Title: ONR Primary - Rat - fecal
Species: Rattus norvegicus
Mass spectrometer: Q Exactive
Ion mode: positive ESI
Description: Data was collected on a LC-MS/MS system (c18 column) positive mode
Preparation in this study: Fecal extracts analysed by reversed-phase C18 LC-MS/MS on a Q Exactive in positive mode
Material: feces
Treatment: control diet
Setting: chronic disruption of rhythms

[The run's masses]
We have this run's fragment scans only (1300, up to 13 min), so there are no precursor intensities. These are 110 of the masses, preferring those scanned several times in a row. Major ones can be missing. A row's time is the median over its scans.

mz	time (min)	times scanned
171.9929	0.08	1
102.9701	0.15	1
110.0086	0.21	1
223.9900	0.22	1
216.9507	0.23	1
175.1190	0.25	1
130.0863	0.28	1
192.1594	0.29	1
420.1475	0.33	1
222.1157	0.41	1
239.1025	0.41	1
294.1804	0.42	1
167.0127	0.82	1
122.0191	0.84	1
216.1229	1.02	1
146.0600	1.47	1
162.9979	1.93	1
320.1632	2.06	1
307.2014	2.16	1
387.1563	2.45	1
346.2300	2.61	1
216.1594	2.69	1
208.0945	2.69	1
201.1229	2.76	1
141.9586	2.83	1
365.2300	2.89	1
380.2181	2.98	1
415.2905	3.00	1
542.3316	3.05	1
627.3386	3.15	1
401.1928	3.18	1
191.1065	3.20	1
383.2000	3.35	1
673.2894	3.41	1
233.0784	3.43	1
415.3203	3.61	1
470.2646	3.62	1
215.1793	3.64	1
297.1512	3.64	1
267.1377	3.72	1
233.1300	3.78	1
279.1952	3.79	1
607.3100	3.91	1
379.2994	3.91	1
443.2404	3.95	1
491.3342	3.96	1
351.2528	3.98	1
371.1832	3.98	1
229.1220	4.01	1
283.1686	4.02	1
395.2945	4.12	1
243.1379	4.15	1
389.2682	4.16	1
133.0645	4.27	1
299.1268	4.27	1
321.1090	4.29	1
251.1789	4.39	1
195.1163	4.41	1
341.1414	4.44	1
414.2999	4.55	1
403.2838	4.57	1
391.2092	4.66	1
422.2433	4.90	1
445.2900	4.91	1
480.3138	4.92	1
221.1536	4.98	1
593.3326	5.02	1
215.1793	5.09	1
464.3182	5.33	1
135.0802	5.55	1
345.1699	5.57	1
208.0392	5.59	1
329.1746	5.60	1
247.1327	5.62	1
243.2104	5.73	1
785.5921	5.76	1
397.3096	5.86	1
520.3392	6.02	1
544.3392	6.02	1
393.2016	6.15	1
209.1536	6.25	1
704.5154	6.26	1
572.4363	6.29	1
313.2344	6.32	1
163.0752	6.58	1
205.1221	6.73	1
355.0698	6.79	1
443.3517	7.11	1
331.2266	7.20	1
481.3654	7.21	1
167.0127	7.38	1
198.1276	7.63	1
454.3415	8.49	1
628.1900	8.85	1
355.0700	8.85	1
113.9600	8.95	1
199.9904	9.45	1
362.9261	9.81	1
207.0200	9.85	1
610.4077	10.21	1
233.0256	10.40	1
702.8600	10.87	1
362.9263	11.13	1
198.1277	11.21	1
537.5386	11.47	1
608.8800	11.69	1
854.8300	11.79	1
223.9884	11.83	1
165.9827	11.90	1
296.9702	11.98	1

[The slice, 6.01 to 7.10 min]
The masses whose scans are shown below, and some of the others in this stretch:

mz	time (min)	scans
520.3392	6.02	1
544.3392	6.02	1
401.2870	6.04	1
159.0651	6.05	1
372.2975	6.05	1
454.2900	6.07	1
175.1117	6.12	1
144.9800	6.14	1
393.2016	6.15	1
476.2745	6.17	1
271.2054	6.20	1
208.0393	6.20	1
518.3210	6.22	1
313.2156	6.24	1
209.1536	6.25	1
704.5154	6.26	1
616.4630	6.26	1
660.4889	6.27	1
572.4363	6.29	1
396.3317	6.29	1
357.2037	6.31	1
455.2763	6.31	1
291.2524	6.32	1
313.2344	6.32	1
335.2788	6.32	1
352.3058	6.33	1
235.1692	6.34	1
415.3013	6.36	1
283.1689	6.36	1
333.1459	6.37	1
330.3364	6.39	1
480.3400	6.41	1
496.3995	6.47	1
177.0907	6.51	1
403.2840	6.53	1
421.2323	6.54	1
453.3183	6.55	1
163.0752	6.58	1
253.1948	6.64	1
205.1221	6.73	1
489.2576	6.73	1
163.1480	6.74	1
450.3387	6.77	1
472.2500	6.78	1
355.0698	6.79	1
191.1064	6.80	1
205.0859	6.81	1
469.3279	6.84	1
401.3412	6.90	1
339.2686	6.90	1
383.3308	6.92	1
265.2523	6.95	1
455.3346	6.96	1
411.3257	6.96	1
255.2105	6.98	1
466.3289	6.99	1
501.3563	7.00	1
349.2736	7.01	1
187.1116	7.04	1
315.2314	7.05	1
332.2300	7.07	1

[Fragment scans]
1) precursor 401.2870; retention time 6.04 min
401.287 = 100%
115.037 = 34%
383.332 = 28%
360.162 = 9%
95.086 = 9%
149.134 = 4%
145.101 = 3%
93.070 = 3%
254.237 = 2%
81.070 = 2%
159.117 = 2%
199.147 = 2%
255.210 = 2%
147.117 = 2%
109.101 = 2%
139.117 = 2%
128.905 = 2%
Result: Ion C20H42NaO6+, likely [M+Na]+ of C20H42O6; structure open. This scan alone may not settle the call.
Fragment ions:
- 401.287: C20H42NaO6+ precursor
- 199.147: C15H19+
- 159.117: C12H15+
- 147.117: C11H15+
- 145.101: C11H13+
- 115.037: C3H8NaO3+
- 109.101: C8H13+
- 95.086: C7H11+
- 93.070: C7H9+
- 81.070: C6H9+

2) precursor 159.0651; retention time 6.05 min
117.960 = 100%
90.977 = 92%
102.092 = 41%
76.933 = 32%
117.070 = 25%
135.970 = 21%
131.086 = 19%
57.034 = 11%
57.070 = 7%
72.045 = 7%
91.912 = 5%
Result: Likely inorganic or metal-containing ion. This scan alone may not settle the call.

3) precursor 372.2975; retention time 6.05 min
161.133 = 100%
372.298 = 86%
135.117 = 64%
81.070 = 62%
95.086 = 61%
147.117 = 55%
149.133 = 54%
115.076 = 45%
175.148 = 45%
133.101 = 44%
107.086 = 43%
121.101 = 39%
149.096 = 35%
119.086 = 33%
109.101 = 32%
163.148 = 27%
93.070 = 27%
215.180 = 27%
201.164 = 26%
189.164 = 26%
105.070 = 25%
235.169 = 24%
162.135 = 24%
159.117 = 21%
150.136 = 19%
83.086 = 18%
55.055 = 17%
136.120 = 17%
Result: Ion C25H39O2+, likely [M+H-2H2O]+ of C25H42O4; structure open. The selected precursor is its M+1 isotope peak.

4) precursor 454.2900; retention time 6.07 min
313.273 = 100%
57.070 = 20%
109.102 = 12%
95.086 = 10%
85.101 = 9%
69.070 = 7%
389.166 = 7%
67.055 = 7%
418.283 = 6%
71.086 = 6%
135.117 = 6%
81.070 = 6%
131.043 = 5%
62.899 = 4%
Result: Composition C21H45NO7P+; not identified further. Class: Glycerophospholipids.
Fragment ions:
- 313.273: C19H37O3+ (loss of C2H8NO4P)
- 135.117: C10H15+
- 109.102: C8H13+
- 95.086: C7H11+
- 85.101: C6H13+
- 81.070: C6H9+
- 71.086: C5H11+
- 69.070: C5H9+
- 67.055: C5H7+
- 57.070: C4H9+

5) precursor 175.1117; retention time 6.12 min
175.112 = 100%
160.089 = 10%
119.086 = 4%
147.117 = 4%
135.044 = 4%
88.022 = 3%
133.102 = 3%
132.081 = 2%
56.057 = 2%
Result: Composition C12H15O+; not identified further. This scan alone may not settle the call.
Fragment ions:
- 175.112: C12H15O+ precursor
- 160.089: C11H12O+•
- 147.117: C11H15+ (loss of CO)
- 133.102: C10H13+ (loss of C2H2O)
- 119.086: C9H11+ (loss of C3H4O)

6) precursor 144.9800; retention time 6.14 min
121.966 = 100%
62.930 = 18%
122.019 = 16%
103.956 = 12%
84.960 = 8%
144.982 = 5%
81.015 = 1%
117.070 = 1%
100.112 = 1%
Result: Likely inorganic or metal-containing ion.

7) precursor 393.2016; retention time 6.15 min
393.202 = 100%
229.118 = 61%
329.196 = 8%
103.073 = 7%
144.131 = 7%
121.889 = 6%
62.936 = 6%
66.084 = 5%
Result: Best ion formula, uncertain: C20H29N2O6+. This scan alone may not settle the call.
Fragment ions:
- 393.202: C20H29N2O6+ precursor
- 229.118: C10H17N2O4+ (loss of C10H12O2)

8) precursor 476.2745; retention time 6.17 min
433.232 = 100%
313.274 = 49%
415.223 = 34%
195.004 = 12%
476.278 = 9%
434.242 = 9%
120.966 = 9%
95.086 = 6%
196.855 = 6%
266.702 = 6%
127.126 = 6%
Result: [M+Na]+ of LPE 16:0, C21H44NO7P; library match, given at the level the spectrum supports.
Fragment ions:
- 476.278: C21H44NNaO7P+ precursor
- 433.232: C19H39NaO7P+ (loss of C2H5N)
- 415.223: C19H37NaO6P+ (loss of C2H7NO)
- 313.274: C19H37O3+ (loss of C2H7NNaO4P)
- 95.086: C7H11+

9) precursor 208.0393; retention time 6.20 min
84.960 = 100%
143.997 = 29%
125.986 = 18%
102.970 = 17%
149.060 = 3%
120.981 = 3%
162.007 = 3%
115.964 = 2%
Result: Likely calcium adduct ion: CaC7H10N3O2+.

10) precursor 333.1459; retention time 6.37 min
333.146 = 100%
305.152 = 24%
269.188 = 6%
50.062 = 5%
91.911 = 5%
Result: Composition C20H22NaO3+; not identified further. Another ion of the same compound would help confirm this.
Fragment ions:
- 333.146: C20H22NaO3+ precursor
- 305.152: C19H22NaO2+ (loss of CO)

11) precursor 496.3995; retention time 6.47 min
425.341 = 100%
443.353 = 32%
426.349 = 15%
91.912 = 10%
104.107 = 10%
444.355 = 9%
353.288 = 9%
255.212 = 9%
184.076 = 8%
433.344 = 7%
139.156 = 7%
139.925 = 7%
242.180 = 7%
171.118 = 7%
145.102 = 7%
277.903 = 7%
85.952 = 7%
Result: Ion C29H54NO5+, likely [M+NH4]+ of C29H50O5; structure open.
Fragment ions:
- 443.353: C29H47O3+ (loss of 2 H2O + NH3)
- 426.349: C29H46O2+•
- 425.341: C29H45O2+
- 255.212: C19H27+
- 184.076: C12H10NO+
- 171.118: C13H15+
- 145.102: C11H13+

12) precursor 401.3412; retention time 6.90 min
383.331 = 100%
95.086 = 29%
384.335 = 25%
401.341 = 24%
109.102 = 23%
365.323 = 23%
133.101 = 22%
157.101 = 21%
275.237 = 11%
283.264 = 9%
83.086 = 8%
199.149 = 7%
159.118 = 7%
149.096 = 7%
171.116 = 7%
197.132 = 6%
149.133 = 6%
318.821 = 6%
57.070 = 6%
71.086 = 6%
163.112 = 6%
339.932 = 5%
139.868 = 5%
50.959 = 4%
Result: Composition C27H45O2+; not identified further.
Fragment ions:
- 401.341: C27H45O2+ precursor
- 383.331: C27H43O+ (loss of H2O)
- 283.264: C18H35O2+ (loss of C9H10)
- 275.237: C19H31O+ (loss of C8H14O)
- 199.149: C15H19+
- 197.132: C15H17+
- 171.116: C13H15+
- 163.112: C11H15O+
- 157.101: C12H13+
- 149.133: C11H17+
- 149.096: C10H13O+
- 133.101: C10H13+
- 109.102: C8H13+
- 95.086: C7H11+
- 83.086: C6H11+
- 71.086: C5H11+
- 57.070: C4H9+

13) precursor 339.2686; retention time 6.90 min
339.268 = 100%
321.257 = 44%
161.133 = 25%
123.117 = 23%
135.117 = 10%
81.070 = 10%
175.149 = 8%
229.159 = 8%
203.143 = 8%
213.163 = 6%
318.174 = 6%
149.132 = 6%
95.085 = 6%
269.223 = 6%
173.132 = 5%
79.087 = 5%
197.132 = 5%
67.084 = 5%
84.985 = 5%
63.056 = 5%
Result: Composition C24H35O+; not identified further.
Fragment ions:
- 339.268: C24H35O+ precursor
- 321.257: C24H33+ (loss of H2O)
- 229.159: C16H21O+ (loss of C8H14)
- 213.163: C16H21+ (loss of C8H14O)
- 203.143: C14H19O+ (loss of C10H16)
- 175.149: C13H19+ (loss of C11H16O)
- 173.132: C13H17+ (loss of C11H18O)
- 161.133: C12H17+ (loss of C12H18O)
- 149.132: C11H17+ (loss of C13H18O)
- 135.117: C10H15+
- 123.117: C9H15+
- 95.085: C7H11+
- 81.070: C6H9+

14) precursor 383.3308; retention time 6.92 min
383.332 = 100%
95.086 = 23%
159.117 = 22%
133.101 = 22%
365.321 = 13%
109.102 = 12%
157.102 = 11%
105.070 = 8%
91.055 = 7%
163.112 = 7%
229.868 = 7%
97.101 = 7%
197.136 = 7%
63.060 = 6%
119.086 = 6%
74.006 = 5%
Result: Composition C27H43O+; not identified further. Class: Steroids and steroid derivatives.
Fragment ions:
- 383.332: C27H43O+ precursor
- 365.321: C27H41+ (loss of H2O)
- 163.112: C11H15O+
- 159.117: C12H15+
- 157.102: C12H13+
- 133.101: C10H13+
- 119.086: C9H11+
- 109.102: C8H13+
- 105.070: C8H9+
- 97.101: C7H13+
- 95.086: C7H11+
- 91.055: C7H7+

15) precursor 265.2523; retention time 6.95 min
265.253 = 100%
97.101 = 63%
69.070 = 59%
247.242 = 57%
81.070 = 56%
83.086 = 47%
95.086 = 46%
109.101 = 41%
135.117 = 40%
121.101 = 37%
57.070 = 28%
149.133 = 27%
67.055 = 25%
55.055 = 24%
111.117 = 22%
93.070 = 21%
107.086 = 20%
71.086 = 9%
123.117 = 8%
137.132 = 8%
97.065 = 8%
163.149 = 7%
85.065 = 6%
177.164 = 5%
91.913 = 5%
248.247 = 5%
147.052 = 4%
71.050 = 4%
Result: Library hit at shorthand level: FA 18:1 | C18H34O2 | [M+H-H2O]+. Double-bond position and branching are not determined.
Fragment ions:
- 265.253: C18H33O+ precursor
- 247.242: C18H31+ (loss of H2O)
- 177.164: C13H21+ (loss of C5H12O)
- 163.149: C12H19+ (loss of C6H14O)
- 149.133: C11H17+ (loss of C7H16O)
- 137.132: C10H17+ (loss of C8H16O)
- 135.117: C10H15+ (loss of C8H18O)
- 123.117: C9H15+ (loss of C9H18O)
- 121.101: C9H13+ (loss of C9H20O)
- 111.117: C8H15+ (loss of C10H18O)
- 109.101: C8H13+ (loss of C10H20O)
- 107.086: C8H11+ (loss of C10H22O)
- 97.101: C7H13+ (loss of C11H20O)
- 97.065: C6H9O+ (loss of C12H24)
- 95.086: C7H11+ (loss of C11H22O)
- 93.070: C7H9+ (loss of C11H24O)
- 85.065: C5H9O+ (loss of C13H24)
- 83.086: C6H11+ (loss of C12H22O)
- 81.070: C6H9+ (loss of C12H24O)
- 71.086: C5H11+ (loss of C13H22O)
- 71.050: C4H7O+ (loss of C14H26)
- 69.070: C5H9+ (loss of C13H24O)
- 67.055: C5H7+ (loss of C13H26O)
- 57.070: C4H9+
- 55.055: C4H7+

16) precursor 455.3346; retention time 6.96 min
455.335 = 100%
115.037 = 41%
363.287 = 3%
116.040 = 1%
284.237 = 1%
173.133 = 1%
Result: Ion C24H48NaO6+, likely [M+Na]+ of C24H48O6; structure open. Class: Fatty Acyls.
Fragment ions:
- 455.335: C24H48NaO6+ precursor
- 363.287: C21H40NaO3+ (loss of C3H8O3)
- 115.037: C3H8NaO3+

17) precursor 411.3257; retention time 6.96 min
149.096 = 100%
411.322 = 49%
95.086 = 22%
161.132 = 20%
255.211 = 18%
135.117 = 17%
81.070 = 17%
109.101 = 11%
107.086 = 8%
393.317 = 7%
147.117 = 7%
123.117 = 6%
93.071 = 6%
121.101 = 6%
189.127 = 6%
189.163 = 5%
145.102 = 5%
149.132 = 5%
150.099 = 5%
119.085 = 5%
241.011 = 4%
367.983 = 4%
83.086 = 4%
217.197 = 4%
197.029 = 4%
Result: Composition C28H43O2+; not identified further.
Fragment ions:
- 411.322: C28H43O2+ precursor
- 255.211: C19H27+ (loss of C9H16O2)
- 189.163: C14H21+
- 189.127: C13H17O+
- 161.132: C12H17+
- 149.132: C11H17+
- 149.096: C10H13O+
- 147.117: C11H15+
- 145.102: C11H13+
- 135.117: C10H15+
- 123.117: C9H15+
- 121.101: C9H13+
- 119.085: C9H11+
- 109.101: C8H13+
- 107.086: C8H11+
- 95.086: C7H11+
- 93.071: C7H9+
- 83.086: C6H11+
- 81.070: C6H9+

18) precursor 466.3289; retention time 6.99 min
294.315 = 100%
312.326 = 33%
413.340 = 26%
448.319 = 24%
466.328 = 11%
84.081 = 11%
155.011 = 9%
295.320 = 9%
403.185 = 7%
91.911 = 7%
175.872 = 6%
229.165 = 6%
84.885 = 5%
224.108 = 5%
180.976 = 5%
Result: Ion C23H49NO6P+, likely [M+H]+ of C23H48NO6P; structure open. Class: Glycerophospholipids.
Fragment ions:
- 466.328: C23H49NO6P+ precursor
- 448.319: C23H47NO5P+ (loss of H2O)
- 312.326: C20H42NO+ (loss of C3H7O5P)
- 294.315: C20H40N+ (loss of C3H9O6P)
- 155.011: C3H8O5P+
- 84.081: C5H10N+
Candidates for C23H48NO6P [M+H]+, with the chance of each:
- CCCCCCCCC=CCCCCCCCCNCCOP(=O)(O)OCC(O)CO (in silico): 15%
- something else: 85%

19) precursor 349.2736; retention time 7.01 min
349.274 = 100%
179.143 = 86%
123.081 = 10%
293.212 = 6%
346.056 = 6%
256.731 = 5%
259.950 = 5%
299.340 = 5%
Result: Composition C22H37O3+; not identified further.
Fragment ions:
- 349.274: C22H37O3+ precursor
- 293.212: C18H29O3+ (loss of C4H8)
- 179.143: C12H19O+ (loss of C10H18O2)
- 123.081: C8H11O+

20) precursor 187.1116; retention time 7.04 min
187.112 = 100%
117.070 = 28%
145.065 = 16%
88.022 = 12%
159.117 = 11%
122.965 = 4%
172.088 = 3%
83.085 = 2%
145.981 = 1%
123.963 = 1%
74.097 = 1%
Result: Composition C13H15O+; not identified further.
Fragment ions:
- 187.112: C13H15O+ precursor
- 159.117: C12H15+ (loss of CO)
- 145.065: C10H9O+ (loss of C3H6)
- 117.070: C9H9+ (loss of C4H6O)
- 83.085: C6H11+ (loss of C7H4O)

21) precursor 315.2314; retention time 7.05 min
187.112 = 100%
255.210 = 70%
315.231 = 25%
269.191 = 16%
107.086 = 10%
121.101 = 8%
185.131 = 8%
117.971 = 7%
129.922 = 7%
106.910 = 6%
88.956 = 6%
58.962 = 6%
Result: Composition C21H31O2+; not identified further.
Fragment ions:
- 315.231: C21H31O2+ precursor
- 269.191: C19H25O+ (loss of C2H6O)
- 255.210: C19H27+ (loss of C2H4O2)
- 187.112: C13H15O+ (loss of C8H16O)
- 121.101: C9H13+ (loss of C12H18O2)
- 107.086: C8H11+
Candidates for C21H30O2 [M+H]+, with the chance of each:
- androsta-5,16-dien-3-yl acetate, CC(=O)OC1CCC2(C)C(=CCC3C4CC=CC4(C)CCC32)C1: 17%
- COC(=O)C1(C)CCCC2(C)C3CCC4C(C)=CC(=CCC12)C43: 6%
- C=CC1C(C)=CCC2(C)C3=C(CCC12)C(C)(C(=O)OC)CCC3: 3%
- something else: 74%

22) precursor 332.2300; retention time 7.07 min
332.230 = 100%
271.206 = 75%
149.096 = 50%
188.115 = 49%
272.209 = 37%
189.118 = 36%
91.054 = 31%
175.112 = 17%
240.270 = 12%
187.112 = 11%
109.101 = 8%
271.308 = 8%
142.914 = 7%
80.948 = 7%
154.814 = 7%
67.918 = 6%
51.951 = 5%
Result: Best ion formula, uncertain: C21H31O3+. The selected precursor is its M+1 isotope peak.

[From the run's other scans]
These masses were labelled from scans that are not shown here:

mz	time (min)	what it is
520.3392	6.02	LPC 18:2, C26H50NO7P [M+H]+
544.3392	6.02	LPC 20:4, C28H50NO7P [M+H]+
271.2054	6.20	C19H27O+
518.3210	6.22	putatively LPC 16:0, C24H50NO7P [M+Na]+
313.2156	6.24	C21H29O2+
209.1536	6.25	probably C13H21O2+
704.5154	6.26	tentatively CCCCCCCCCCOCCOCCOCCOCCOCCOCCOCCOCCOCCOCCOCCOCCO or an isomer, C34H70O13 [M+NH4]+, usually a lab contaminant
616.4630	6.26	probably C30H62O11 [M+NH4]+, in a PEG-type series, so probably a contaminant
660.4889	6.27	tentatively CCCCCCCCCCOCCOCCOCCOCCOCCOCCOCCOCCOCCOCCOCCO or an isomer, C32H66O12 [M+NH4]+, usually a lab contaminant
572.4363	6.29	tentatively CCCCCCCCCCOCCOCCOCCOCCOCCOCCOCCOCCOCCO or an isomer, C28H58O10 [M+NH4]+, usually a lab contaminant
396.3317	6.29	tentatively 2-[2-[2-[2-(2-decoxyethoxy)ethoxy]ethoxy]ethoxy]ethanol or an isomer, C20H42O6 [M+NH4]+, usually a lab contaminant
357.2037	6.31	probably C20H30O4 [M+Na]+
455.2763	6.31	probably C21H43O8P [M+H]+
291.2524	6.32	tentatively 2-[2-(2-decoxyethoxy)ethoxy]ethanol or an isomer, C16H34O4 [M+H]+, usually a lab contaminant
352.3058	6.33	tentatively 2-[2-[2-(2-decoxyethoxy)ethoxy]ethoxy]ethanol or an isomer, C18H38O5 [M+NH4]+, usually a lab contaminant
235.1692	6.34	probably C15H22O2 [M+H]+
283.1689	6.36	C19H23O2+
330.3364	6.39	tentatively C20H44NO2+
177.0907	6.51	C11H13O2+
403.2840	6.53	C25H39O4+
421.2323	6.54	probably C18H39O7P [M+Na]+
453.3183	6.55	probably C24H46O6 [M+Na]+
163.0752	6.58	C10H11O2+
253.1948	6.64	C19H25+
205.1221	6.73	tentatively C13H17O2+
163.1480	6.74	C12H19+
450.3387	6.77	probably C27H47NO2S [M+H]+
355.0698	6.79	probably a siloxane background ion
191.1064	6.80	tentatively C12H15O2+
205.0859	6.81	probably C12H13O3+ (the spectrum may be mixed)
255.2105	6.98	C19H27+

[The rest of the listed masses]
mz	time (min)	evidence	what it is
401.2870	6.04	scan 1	probably C20H42O6 [M+Na]+
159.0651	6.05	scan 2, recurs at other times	probably an inorganic or metal-containing ion (perhaps background, or a peak's tail)
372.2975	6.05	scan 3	perhaps an isotope peak of C25H39O2+
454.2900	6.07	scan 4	C21H45NO7P+
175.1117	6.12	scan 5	probably C12H15O+
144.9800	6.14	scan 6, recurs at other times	probably an inorganic or metal-containing ion (perhaps background, or a peak's tail)
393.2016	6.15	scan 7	tentatively C20H29N2O6+
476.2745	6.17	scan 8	putatively LPE 16:0, C21H44NO7P [M+Na]+
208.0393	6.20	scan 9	probably a calcium adduct ion
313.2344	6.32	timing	probably [M+Na]+ of the molecule that gives 291.2524 (tentatively 2-[2-(2-decoxyethoxy)ethoxy]ethanol or an isomer), usually a lab contaminant
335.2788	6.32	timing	probably [M+H]+ of the molecule that gives 352.3058 (C18H38O5), usually a lab contaminant
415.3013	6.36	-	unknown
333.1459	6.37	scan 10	probably C20H22NaO3+
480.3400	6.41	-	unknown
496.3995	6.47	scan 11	probably C29H50O5 [M+NH4]+
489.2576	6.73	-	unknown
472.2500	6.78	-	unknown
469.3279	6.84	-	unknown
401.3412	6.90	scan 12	C27H45O2+
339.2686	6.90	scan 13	C24H35O+
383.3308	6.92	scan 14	C27H43O+
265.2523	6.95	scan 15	putatively FA 18:1, C18H34O2 [M+H-H2O]+
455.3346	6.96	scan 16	probably C24H48O6 [M+Na]+
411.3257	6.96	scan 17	C28H43O2+
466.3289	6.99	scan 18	probably C23H48NO6P [M+H]+
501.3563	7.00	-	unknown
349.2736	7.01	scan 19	C22H37O3+
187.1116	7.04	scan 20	C13H15O+
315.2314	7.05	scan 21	C21H31O2+
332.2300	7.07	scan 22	perhaps an isotope peak of C21H31O3+

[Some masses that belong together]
- At 6.32 min, 2 masses probably come from one molecule, tentatively 2-[2-(2-decoxyethoxy)ethoxy]ethanol or an isomer (C16H34O4), usually a lab contaminant: 291.2524 [M+H]+ and 313.2344 [M+Na]+.
- At 6.33 min, 2 masses probably come from one molecule, tentatively 2-[2-[2-(2-decoxyethoxy)ethoxy]ethoxy]ethanol or an isomer (C18H38O5), usually a lab contaminant: 352.3058 [M+NH4]+ and 335.2788 [M+H]+.